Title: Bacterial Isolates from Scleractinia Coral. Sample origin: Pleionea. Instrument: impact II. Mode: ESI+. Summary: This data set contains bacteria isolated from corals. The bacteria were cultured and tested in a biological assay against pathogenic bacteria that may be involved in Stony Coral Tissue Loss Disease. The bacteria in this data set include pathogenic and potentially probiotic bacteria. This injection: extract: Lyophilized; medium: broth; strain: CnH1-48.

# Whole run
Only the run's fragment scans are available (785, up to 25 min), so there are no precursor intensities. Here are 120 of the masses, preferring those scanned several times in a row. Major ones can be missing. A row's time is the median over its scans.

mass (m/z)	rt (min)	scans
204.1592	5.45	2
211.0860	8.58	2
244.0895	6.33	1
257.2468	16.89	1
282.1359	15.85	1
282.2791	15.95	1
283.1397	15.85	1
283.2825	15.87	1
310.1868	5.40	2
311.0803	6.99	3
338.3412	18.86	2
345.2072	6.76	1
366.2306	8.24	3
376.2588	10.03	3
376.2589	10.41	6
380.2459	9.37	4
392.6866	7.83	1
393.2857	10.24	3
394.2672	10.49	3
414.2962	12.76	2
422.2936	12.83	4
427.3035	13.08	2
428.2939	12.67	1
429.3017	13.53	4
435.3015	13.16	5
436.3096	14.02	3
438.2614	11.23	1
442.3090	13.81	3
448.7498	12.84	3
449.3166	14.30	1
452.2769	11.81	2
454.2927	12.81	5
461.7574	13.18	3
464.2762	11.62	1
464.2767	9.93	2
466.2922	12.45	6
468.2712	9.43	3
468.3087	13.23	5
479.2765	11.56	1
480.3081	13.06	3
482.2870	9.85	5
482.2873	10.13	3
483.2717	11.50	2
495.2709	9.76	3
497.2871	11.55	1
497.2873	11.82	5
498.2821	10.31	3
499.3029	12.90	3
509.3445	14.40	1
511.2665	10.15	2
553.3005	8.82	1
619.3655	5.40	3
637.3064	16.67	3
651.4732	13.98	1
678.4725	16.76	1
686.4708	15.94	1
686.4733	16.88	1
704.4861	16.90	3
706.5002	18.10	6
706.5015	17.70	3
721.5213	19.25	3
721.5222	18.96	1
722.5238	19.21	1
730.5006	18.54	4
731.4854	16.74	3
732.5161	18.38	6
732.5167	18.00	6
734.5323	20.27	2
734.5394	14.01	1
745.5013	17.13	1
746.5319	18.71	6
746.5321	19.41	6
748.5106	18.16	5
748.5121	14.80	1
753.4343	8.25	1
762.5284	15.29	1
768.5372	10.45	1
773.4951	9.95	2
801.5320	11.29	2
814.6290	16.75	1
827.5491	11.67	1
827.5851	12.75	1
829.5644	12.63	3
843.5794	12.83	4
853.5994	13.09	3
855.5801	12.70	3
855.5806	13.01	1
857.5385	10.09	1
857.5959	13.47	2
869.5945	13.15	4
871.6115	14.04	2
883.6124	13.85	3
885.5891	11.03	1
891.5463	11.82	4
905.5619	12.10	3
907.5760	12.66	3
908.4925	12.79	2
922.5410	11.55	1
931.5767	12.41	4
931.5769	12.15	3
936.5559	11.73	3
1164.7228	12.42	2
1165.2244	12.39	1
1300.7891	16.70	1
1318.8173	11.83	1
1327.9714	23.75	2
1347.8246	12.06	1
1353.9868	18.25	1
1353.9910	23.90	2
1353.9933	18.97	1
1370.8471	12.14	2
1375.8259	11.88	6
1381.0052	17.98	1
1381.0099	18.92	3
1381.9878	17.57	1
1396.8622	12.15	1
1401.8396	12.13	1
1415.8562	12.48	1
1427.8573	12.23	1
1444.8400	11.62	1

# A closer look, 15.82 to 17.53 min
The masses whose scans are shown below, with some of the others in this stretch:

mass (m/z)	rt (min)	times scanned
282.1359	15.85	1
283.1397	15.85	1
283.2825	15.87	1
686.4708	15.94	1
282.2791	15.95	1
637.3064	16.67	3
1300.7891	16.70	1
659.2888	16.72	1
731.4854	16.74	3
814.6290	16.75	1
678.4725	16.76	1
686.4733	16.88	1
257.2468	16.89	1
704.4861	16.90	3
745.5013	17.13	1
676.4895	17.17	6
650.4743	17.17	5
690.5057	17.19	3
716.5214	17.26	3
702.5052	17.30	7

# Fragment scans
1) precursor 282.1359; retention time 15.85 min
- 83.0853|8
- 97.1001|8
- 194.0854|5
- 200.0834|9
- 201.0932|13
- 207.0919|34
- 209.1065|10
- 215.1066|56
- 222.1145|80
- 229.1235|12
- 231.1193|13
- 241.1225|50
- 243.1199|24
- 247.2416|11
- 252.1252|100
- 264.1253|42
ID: Neutral losses: H2O to 264.1253, CH2O to 252.1252, C2H4O2 to 222.1145. By mass alone: 83.0853 C6H11+.

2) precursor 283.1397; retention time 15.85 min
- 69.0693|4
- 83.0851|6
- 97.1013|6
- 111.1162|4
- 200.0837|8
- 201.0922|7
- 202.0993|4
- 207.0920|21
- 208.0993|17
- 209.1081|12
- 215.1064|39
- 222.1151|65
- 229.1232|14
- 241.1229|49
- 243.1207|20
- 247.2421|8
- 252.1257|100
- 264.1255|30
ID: Likely calcium adduct ion: CaC12H25N3S+.

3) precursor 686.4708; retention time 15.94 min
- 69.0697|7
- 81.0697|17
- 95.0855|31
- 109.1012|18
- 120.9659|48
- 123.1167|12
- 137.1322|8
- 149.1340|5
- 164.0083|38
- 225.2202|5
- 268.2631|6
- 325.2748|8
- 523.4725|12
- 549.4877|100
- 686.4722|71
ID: Likely formula C35H70NO8P ([M+Na]+, ion C35H70NNaO8P+). Class: Glycerophospholipids.
Fragment ions:
69.0697 = C5H9+
81.0697 = C6H9+
95.0855 = C7H11+
109.1012 = C8H13+
123.1167 = C9H15+
137.1322 = C10H17+
164.0083 = C2H8NNaO4P+
225.2202 = C15H29O+
268.2631 = C17H34NO+
523.4725 = C33H63O4+
686.4722 = C35H70NNaO8P+ (precursor)

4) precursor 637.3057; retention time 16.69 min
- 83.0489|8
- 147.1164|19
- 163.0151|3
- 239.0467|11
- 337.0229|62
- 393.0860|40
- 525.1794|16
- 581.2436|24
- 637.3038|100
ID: [M+H]+ of C33H50O8P2; best candidate, uncertain: CC(C)(C)c1ccc(OP2(=O)OCC3(CO2)COP(=O)(Oc2ccc(C(C)(C)C)cc2C(C)(C)C)OC3)c(C(C)(C)C)c1.
Fragment ions:
83.0489 = C5H7O+
147.1164 = C11H15+
163.0151 = C5H8O4P+
239.0467 = C11H12O4P+
337.0229 = C11H15O8P2+
393.0860 = C15H23O8P2+
525.1794 = C25H35O8P2+
637.3038 = C33H51O8P2+ (precursor)
Chance of each structure for C33H50O8P2 [M+H]+:
0.64 CC(C)(C)c1ccc(OP2(=O)OCC3(CO2)COP(=O)(Oc2ccc(C(C)(C)C)cc2C(C)(C)C)OC3)c(C(C)(C)C)c1
0.36 not listed

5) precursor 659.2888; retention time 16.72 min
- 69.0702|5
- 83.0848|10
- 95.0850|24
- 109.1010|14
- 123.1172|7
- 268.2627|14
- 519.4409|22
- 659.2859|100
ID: Elutes with scan 4, and together they fit one molecule, C33H50O8P2, as [M+H]+ there and [M+Na]+ here. Without that clue: By mass alone: 109.1010 C8H13+, 95.0850 C7H11+, 83.0848 C6H11+, 69.0702 C5H9+.

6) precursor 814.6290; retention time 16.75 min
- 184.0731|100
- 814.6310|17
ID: Likely formula C46H88NO8P ([M+H]+, ion C46H89NO8P+). Class: Glycerophospholipids. This scan alone may not settle the call.
Fragment ions:
184.0731 = C5H15NO4P+
814.6310 = C46H89NO8P+ (precursor)

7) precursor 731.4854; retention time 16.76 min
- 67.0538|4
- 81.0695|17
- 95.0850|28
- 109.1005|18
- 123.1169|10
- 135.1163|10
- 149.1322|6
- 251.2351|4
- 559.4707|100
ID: Likely formula C39H71O10P ([M+H]+, ion C39H72O10P+). Class: Glycerophospholipids.
Fragment ions:
67.0538 = C5H7+
81.0695 = C6H9+
95.0850 = C7H11+
109.1005 = C8H13+
123.1169 = C9H15+
135.1163 = C10H15+
149.1322 = C11H17+
559.4707 = C36H63O4+

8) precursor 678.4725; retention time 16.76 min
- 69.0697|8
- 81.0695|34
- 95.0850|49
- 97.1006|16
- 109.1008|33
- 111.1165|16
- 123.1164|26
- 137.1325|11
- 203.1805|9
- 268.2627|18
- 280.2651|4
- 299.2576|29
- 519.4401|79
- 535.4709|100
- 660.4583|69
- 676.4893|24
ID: Ion formula probably C35H69NO9P+. The call may need more than this one scan.
Fragment ions:
69.0697 = C5H9+
81.0695 = C6H9+
95.0850 = C7H11+
97.1006 = C7H13+
109.1008 = C8H13+
111.1165 = C8H15+
123.1164 = C9H15+
137.1325 = C10H17+
268.2627 = C17H34NO+
299.2576 = C18H35O3+
519.4401 = C33H59O4+
535.4709 = C34H63O4+
660.4583 = C35H67NO8P+

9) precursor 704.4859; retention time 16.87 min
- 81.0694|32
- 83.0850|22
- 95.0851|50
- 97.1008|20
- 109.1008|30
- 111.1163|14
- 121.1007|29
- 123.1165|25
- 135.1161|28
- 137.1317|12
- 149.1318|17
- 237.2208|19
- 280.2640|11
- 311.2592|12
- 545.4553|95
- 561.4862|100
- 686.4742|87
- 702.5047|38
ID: Tentatively the lipid PE 32:2;O (C37H70NO9P, [M+H]+).
Fragment ions:
81.0694 = C6H9+
83.0850 = C6H11+
95.0851 = C7H11+
97.1008 = C7H13+
109.1008 = C8H13+
111.1163 = C8H15+
121.1007 = C9H13+
123.1165 = C9H15+
135.1161 = C10H15+
137.1317 = C10H17+
149.1318 = C11H17+
237.2208 = C16H29O+
311.2592 = C22H33N+•
545.4553 = C35H61O4+
561.4862 = C36H65O4+
686.4742 = C37H69NO8P+

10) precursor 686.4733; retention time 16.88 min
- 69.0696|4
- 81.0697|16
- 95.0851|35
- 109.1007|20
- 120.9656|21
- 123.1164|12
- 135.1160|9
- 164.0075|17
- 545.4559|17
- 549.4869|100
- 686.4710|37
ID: Appears at about the same time as scan 9, and the two masses fit one molecule, C37H70NO9P, as [M+H]+ there and [M+H-H2O]+ here. Without that clue: Likely formula C35H70NO8P ([M+Na]+, ion C35H70NNaO8P+). Class: Glycerophospholipids.
Fragment ions:
69.0696 = C5H9+
81.0697 = C6H9+
95.0851 = C7H11+
109.1007 = C8H13+
123.1164 = C9H15+
135.1160 = C10H15+
164.0075 = C2H8NNaO4P+
686.4710 = C35H70NNaO8P+ (precursor)

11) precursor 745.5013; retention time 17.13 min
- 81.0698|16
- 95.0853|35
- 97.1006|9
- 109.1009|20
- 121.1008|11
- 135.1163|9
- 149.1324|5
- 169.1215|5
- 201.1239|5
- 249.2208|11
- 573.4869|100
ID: Likely formula C40H73O10P ([M+H]+, ion C40H74O10P+). Class: Glycerophospholipids.
Fragment ions:
81.0698 = C6H9+
95.0853 = C7H11+
97.1006 = C7H13+
109.1009 = C8H13+
121.1008 = C9H13+
135.1163 = C10H15+
149.1324 = C11H17+
169.1215 = C10H17O2+
249.2208 = C17H29O+
573.4869 = C37H65O4+

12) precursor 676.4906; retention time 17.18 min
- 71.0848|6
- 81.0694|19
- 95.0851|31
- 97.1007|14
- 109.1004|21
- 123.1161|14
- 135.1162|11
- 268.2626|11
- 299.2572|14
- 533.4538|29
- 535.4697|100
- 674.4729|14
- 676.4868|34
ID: phosphatidylethanolamine; PE 31:1; C36H70NO8P; [M+H]+.
Fragment ions:
71.0848 = C5H11+
81.0694 = C6H9+
95.0851 = C7H11+
97.1007 = C7H13+
109.1004 = C8H13+
123.1161 = C9H15+
135.1162 = C10H15+
268.2626 = C17H34NO+
299.2572 = C18H35O3+
533.4538 = C34H61O4+
535.4697 = C34H63O4+
676.4868 = C36H71NO8P+ (precursor)

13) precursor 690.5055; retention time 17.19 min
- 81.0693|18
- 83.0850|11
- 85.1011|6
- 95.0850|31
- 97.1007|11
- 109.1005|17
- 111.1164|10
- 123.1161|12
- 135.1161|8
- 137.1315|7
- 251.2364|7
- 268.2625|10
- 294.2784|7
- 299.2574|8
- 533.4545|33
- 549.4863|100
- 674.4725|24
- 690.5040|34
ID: Lipid: PE 32:1 (C37H72NO8P, [M+H]+).
Fragment ions:
81.0693 = C6H9+
83.0850 = C6H11+
85.1011 = C6H13+
95.0850 = C7H11+
97.1007 = C7H13+
109.1005 = C8H13+
111.1164 = C8H15+
123.1161 = C9H15+
135.1161 = C10H15+
137.1315 = C10H17+
251.2364 = C17H31O+
268.2625 = C17H34NO+
294.2784 = C19H36NO+
299.2574 = C18H35O3+
533.4545 = C34H61O4+
549.4863 = C35H65O4+
674.4725 = C36H69NO8P+
690.5040 = C37H73NO8P+ (precursor)

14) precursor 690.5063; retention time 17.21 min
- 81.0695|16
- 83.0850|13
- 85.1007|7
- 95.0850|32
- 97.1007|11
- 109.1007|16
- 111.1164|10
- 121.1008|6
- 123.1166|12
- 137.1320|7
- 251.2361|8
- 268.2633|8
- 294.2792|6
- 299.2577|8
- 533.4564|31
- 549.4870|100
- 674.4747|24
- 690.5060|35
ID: Level 3: PE 32:1 | C37H72NO8P | [M+H]+.
Fragment ions:
81.0695 = C6H9+
83.0850 = C6H11+
85.1007 = C6H13+
95.0850 = C7H11+
97.1007 = C7H13+
109.1007 = C8H13+
111.1164 = C8H15+
121.1008 = C9H13+
123.1166 = C9H15+
137.1320 = C10H17+
251.2361 = C17H31O+
268.2633 = C17H34NO+
294.2792 = C19H36NO+
299.2577 = C18H35O3+
533.4564 = C34H61O4+
549.4870 = C35H65O4+
674.4747 = C36H69NO8P+
690.5060 = C37H73NO8P+ (precursor)

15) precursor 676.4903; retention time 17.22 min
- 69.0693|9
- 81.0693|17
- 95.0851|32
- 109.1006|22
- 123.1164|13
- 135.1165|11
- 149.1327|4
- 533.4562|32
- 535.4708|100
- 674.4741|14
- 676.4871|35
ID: [M+H]+ of PE 31:1, C36H70NO8P (rule-based lipid annotation).
Fragment ions:
69.0693 = C5H9+
81.0693 = C6H9+
95.0851 = C7H11+
109.1006 = C8H13+
123.1164 = C9H15+
135.1165 = C10H15+
149.1327 = C11H17+
533.4562 = C34H61O4+
535.4708 = C34H63O4+
676.4871 = C36H71NO8P+ (precursor)

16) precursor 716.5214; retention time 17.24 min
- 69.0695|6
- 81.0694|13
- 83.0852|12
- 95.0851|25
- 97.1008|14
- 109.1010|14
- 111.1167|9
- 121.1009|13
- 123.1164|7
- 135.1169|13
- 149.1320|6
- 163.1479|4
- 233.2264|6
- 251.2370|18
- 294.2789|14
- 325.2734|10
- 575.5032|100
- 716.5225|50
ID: [M+H]+ of PE 34:2, C39H74NO8P (rule-based lipid annotation).
Fragment ions:
69.0695 = C5H9+
81.0694 = C6H9+
83.0852 = C6H11+
95.0851 = C7H11+
97.1008 = C7H13+
109.1010 = C8H13+
111.1167 = C8H15+
121.1009 = C9H13+
123.1164 = C9H15+
135.1169 = C10H15+
149.1320 = C11H17+
163.1479 = C12H19+
233.2264 = C17H29+
251.2370 = C17H31O+
294.2789 = C19H36NO+
325.2734 = C20H37O3+
575.5032 = C37H67O4+
716.5225 = C39H75NO8P+ (precursor)

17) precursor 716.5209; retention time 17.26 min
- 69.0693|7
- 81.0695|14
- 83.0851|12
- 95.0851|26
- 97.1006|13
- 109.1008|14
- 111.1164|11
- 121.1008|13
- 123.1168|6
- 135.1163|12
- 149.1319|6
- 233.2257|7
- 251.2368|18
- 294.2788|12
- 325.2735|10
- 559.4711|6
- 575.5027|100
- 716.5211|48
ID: phosphatidylethanolamine; PE 34:2; C39H74NO8P; [M+H]+.
Fragment ions:
69.0693 = C5H9+
81.0695 = C6H9+
83.0851 = C6H11+
95.0851 = C7H11+
97.1006 = C7H13+
109.1008 = C8H13+
111.1164 = C8H15+
121.1008 = C9H13+
123.1168 = C9H15+
135.1163 = C10H15+
149.1319 = C11H17+
233.2257 = C17H29+
251.2368 = C17H31O+
294.2788 = C19H36NO+
325.2735 = C20H37O3+
559.4711 = C36H63O4+
575.5027 = C37H67O4+
716.5211 = C39H75NO8P+ (precursor)

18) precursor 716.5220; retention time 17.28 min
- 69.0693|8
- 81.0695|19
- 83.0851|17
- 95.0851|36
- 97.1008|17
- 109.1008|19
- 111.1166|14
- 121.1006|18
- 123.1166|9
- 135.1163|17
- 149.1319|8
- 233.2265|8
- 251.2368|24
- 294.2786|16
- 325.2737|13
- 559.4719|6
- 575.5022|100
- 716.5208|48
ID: Fragments are those of a phosphatidylethanolamine. Mass fits PE 34:2, C39H74NO8P, as [M+H]+.
Fragment ions:
69.0693 = C5H9+
81.0695 = C6H9+
83.0851 = C6H11+
95.0851 = C7H11+
97.1008 = C7H13+
109.1008 = C8H13+
111.1166 = C8H15+
121.1006 = C9H13+
123.1166 = C9H15+
135.1163 = C10H15+
149.1319 = C11H17+
233.2265 = C17H29+
251.2368 = C17H31O+
294.2786 = C19H36NO+
325.2737 = C20H37O3+
559.4719 = C36H63O4+
575.5022 = C37H67O4+
716.5208 = C39H75NO8P+ (precursor)

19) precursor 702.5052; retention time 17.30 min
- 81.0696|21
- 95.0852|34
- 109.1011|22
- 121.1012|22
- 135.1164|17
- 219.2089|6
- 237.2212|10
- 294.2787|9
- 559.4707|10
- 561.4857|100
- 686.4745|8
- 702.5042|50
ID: PE 33:2, C38H72NO8P, [M+H]+; phosphatidylethanolamine by its class-specific fragments. Sum composition; the individual chains are not resolved.
Fragment ions:
81.0696 = C6H9+
95.0852 = C7H11+
109.1011 = C8H13+
121.1012 = C9H13+
135.1164 = C10H15+
237.2212 = C16H29O+
294.2787 = C19H36NO+
559.4707 = C36H63O4+
561.4857 = C36H65O4+
686.4745 = C37H69NO8P+
702.5042 = C38H73NO8P+ (precursor)

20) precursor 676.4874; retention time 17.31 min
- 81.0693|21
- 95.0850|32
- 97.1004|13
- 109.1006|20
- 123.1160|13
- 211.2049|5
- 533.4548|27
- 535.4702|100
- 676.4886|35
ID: Lipid: PE 31:1 (C36H70NO8P, [M+H]+).
Fragment ions:
81.0693 = C6H9+
95.0850 = C7H11+
97.1004 = C7H13+
109.1006 = C8H13+
123.1160 = C9H15+
211.2049 = C14H27O+
533.4548 = C34H61O4+
535.4702 = C34H63O4+
676.4886 = C36H71NO8P+ (precursor)

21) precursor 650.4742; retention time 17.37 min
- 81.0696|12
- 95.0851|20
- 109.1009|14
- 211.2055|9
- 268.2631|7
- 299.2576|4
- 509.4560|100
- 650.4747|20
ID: Fragments are those of a phosphatidylethanolamine. Mass fits PE 29:0, C34H68NO8P, as [M+H]+.
Fragment ions:
81.0696 = C6H9+
95.0851 = C7H11+
109.1009 = C8H13+
211.2055 = C14H27O+
268.2631 = C17H34NO+
299.2576 = C18H35O3+
509.4560 = C32H61O4+
650.4747 = C34H69NO8P+ (precursor)

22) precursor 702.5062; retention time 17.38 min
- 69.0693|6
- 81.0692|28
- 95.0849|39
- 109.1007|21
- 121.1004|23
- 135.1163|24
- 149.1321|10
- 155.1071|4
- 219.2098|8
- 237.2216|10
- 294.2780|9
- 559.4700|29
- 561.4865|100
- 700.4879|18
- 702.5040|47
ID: Level 3: PE 33:2 | C38H72NO8P | [M+H]+.
Fragment ions:
69.0693 = C5H9+
81.0692 = C6H9+
95.0849 = C7H11+
109.1007 = C8H13+
121.1004 = C9H13+
135.1163 = C10H15+
149.1321 = C11H17+
155.1071 = C9H15O2+
219.2098 = C16H27+
237.2216 = C16H29O+
294.2780 = C19H36NO+
559.4700 = C36H63O4+
561.4865 = C36H65O4+
702.5040 = C38H73NO8P+ (precursor)

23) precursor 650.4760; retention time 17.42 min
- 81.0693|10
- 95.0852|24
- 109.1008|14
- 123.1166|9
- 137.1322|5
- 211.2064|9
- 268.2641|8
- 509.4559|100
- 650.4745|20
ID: phosphatidylethanolamine; PE 29:0; C34H68NO8P; [M+H]+.
Fragment ions:
81.0693 = C6H9+
95.0852 = C7H11+
109.1008 = C8H13+
123.1166 = C9H15+
137.1322 = C10H17+
509.4559 = C32H61O4+
650.4745 = C34H69NO8P+ (precursor)

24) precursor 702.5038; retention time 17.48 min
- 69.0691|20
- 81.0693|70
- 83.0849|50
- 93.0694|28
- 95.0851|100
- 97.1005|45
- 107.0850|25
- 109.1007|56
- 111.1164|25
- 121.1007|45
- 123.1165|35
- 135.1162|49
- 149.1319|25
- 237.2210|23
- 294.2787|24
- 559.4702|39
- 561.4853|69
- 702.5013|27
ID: Lipid: PE 33:2 (C38H72NO8P, [M+H]+).
Fragment ions:
69.0691 = C5H9+
81.0693 = C6H9+
83.0849 = C6H11+
93.0694 = C7H9+
95.0851 = C7H11+
97.1005 = C7H13+
107.0850 = C8H11+
109.1007 = C8H13+
111.1164 = C8H15+
121.1007 = C9H13+
123.1165 = C9H15+
135.1162 = C10H15+
149.1319 = C11H17+
237.2210 = C16H29O+
294.2787 = C19H36NO+
559.4702 = C36H63O4+
561.4853 = C36H65O4+
702.5013 = C38H73NO8P+ (precursor)

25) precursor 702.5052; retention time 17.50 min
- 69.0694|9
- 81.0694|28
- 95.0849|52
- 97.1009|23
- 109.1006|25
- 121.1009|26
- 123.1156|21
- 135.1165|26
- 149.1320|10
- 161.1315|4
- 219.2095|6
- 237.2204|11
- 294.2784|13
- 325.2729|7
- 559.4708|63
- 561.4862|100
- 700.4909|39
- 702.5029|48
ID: phosphatidylethanolamine; PE 33:2; C38H72NO8P; [M+H]+.
Fragment ions:
69.0694 = C5H9+
81.0694 = C6H9+
95.0849 = C7H11+
97.1009 = C7H13+
109.1006 = C8H13+
121.1009 = C9H13+
123.1156 = C9H15+
135.1165 = C10H15+
149.1320 = C11H17+
161.1315 = C12H17+
219.2095 = C16H27+
237.2204 = C16H29O+
294.2784 = C19H36NO+
325.2729 = C20H37O3+
559.4708 = C36H63O4+
561.4862 = C36H65O4+
702.5029 = C38H73NO8P+ (precursor)

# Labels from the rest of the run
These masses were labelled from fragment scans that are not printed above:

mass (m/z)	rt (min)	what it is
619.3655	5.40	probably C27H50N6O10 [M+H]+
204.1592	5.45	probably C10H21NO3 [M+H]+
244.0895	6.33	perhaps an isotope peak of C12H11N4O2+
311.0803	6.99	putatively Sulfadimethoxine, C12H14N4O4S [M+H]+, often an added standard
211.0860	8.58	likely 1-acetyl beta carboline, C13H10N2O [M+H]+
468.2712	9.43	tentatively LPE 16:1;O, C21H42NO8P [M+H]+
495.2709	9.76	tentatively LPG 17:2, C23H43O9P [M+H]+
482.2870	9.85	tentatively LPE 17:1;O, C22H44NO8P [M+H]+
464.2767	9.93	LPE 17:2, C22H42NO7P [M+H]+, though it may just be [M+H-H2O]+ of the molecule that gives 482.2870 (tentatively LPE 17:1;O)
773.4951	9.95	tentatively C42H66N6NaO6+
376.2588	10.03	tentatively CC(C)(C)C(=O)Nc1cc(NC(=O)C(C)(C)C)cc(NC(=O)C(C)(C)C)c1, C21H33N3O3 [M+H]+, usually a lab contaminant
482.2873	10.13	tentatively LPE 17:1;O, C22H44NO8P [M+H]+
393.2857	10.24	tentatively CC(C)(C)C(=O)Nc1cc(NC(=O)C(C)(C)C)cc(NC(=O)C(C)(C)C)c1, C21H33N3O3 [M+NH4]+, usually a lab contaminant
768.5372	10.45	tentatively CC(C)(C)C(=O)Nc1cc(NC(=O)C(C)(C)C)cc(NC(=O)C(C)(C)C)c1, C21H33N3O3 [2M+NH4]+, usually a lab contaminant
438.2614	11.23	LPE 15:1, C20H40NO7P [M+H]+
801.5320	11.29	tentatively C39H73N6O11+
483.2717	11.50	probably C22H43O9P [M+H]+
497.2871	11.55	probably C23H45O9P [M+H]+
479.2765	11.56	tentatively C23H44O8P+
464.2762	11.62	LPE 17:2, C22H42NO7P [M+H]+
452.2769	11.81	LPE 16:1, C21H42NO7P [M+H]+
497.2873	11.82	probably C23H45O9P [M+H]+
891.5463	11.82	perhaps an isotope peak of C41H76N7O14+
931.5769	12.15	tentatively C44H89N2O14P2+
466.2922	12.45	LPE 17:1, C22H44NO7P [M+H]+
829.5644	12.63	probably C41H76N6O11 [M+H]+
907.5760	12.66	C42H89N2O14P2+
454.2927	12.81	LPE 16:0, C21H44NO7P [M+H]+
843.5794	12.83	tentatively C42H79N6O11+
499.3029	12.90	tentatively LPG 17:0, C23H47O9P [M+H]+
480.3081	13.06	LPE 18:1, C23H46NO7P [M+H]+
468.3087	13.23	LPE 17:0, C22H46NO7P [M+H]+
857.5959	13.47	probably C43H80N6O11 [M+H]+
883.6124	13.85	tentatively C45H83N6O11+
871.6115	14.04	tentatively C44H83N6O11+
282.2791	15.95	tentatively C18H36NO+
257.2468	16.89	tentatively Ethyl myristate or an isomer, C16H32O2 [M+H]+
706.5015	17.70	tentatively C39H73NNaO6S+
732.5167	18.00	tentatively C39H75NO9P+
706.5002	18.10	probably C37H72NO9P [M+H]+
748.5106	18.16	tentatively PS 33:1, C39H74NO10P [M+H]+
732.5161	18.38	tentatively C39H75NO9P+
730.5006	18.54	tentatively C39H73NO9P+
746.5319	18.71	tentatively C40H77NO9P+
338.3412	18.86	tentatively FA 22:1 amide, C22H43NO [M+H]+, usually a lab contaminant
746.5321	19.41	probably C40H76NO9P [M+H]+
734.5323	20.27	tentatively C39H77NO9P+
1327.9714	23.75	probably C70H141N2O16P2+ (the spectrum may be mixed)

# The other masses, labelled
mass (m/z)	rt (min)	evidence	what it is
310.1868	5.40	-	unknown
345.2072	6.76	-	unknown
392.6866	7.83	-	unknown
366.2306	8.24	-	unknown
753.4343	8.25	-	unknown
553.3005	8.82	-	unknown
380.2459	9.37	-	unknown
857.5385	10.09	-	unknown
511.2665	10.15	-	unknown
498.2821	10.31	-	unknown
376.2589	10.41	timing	probably [M+H]+ of the molecule that gives 768.5372 (C21H33N3O3), usually a lab contaminant
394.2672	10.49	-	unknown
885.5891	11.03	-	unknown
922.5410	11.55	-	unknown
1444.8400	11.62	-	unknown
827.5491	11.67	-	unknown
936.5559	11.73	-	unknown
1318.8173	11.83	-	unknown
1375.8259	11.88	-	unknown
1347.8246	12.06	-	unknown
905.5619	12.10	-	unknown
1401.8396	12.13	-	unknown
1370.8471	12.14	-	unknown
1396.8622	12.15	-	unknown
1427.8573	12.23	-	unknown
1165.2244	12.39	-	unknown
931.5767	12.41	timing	probably [2M+H]+ of the molecule that gives 466.2922 (LPE 17:1)
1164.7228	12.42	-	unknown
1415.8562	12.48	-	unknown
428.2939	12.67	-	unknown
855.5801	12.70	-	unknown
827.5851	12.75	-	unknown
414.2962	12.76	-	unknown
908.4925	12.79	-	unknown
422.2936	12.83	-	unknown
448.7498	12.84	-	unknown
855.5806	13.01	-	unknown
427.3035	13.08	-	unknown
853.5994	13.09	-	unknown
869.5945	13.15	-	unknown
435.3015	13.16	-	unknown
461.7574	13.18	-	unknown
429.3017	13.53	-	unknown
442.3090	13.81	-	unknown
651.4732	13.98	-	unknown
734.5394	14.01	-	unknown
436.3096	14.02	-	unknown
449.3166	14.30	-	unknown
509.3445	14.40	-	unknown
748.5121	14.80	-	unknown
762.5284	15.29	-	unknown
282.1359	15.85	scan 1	unknown
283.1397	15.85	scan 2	probably a calcium adduct ion
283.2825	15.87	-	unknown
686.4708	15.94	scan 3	probably C35H70NO8P [M+Na]+
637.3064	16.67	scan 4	tentatively CC(C)(C)c1ccc(OP2(=O)OCC3(CO2)COP(=O)(Oc2ccc(C(C)(C)C)cc2C(C)(C)C)OC3)c(C(C)(C)C)c1, C33H50O8P2 [M+H]+, usually a lab contaminant
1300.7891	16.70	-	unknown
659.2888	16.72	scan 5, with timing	probably [M+Na]+ of the molecule that gives 637.3064 (C33H50O8P2), usually a lab contaminant
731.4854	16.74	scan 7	probably C39H71O10P [M+H]+
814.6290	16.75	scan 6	probably C46H88NO8P [M+H]+
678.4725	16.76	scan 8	tentatively C35H69NO9P+
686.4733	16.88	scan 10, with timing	probably C35H70NO8P [M+Na]+, though it may just be [M+H-H2O]+ of the molecule that gives 704.4861 (tentatively PE 32:2;O)
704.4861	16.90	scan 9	tentatively PE 32:2;O, C37H70NO9P [M+H]+
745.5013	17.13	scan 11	probably C40H73O10P [M+H]+
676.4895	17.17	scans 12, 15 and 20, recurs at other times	PE 31:1, C36H70NO8P [M+H]+ (perhaps background, or a peak's tail)
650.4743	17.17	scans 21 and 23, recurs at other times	PE 29:0, C34H68NO8P [M+H]+ (perhaps background, or a peak's tail)
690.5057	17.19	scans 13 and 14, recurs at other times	PE 32:1, C37H72NO8P [M+H]+ (perhaps background, or a peak's tail)
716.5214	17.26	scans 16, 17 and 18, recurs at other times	PE 34:2, C39H74NO8P [M+H]+ (perhaps background, or a peak's tail)
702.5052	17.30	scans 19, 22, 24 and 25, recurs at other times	PE 33:2, C38H72NO8P [M+H]+ (perhaps background, or a peak's tail)
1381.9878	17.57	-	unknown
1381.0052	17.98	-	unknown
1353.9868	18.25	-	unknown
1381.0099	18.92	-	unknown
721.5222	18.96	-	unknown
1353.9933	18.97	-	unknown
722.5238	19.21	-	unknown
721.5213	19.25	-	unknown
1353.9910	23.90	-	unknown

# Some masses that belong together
- At 10.45 min, 2 masses probably come from one molecule, tentatively CC(C)(C)C(=O)Nc1cc(NC(=O)C(C)(C)C)cc(NC(=O)C(C)(C)C)c1 (C21H33N3O3), usually a lab contaminant: 768.5372 [2M+NH4]+ and 376.2589 [M+H]+.
- At 12.45 min, 2 masses probably come from one molecule, LPE 17:1 (C22H44NO7P): 466.2922 [M+H]+ and 931.5767 [2M+H]+.
- At 16.67 min, 2 masses probably come from one molecule, tentatively CC(C)(C)c1ccc(OP2(=O)OCC3(CO2)COP(=O)(Oc2ccc(C(C)(C)C)cc2C(C)(C)C)OC3)c(C(C)(C)C)c1 (C33H50O8P2), usually a lab contaminant: 637.3064 [M+H]+ and 659.2888 [M+Na]+.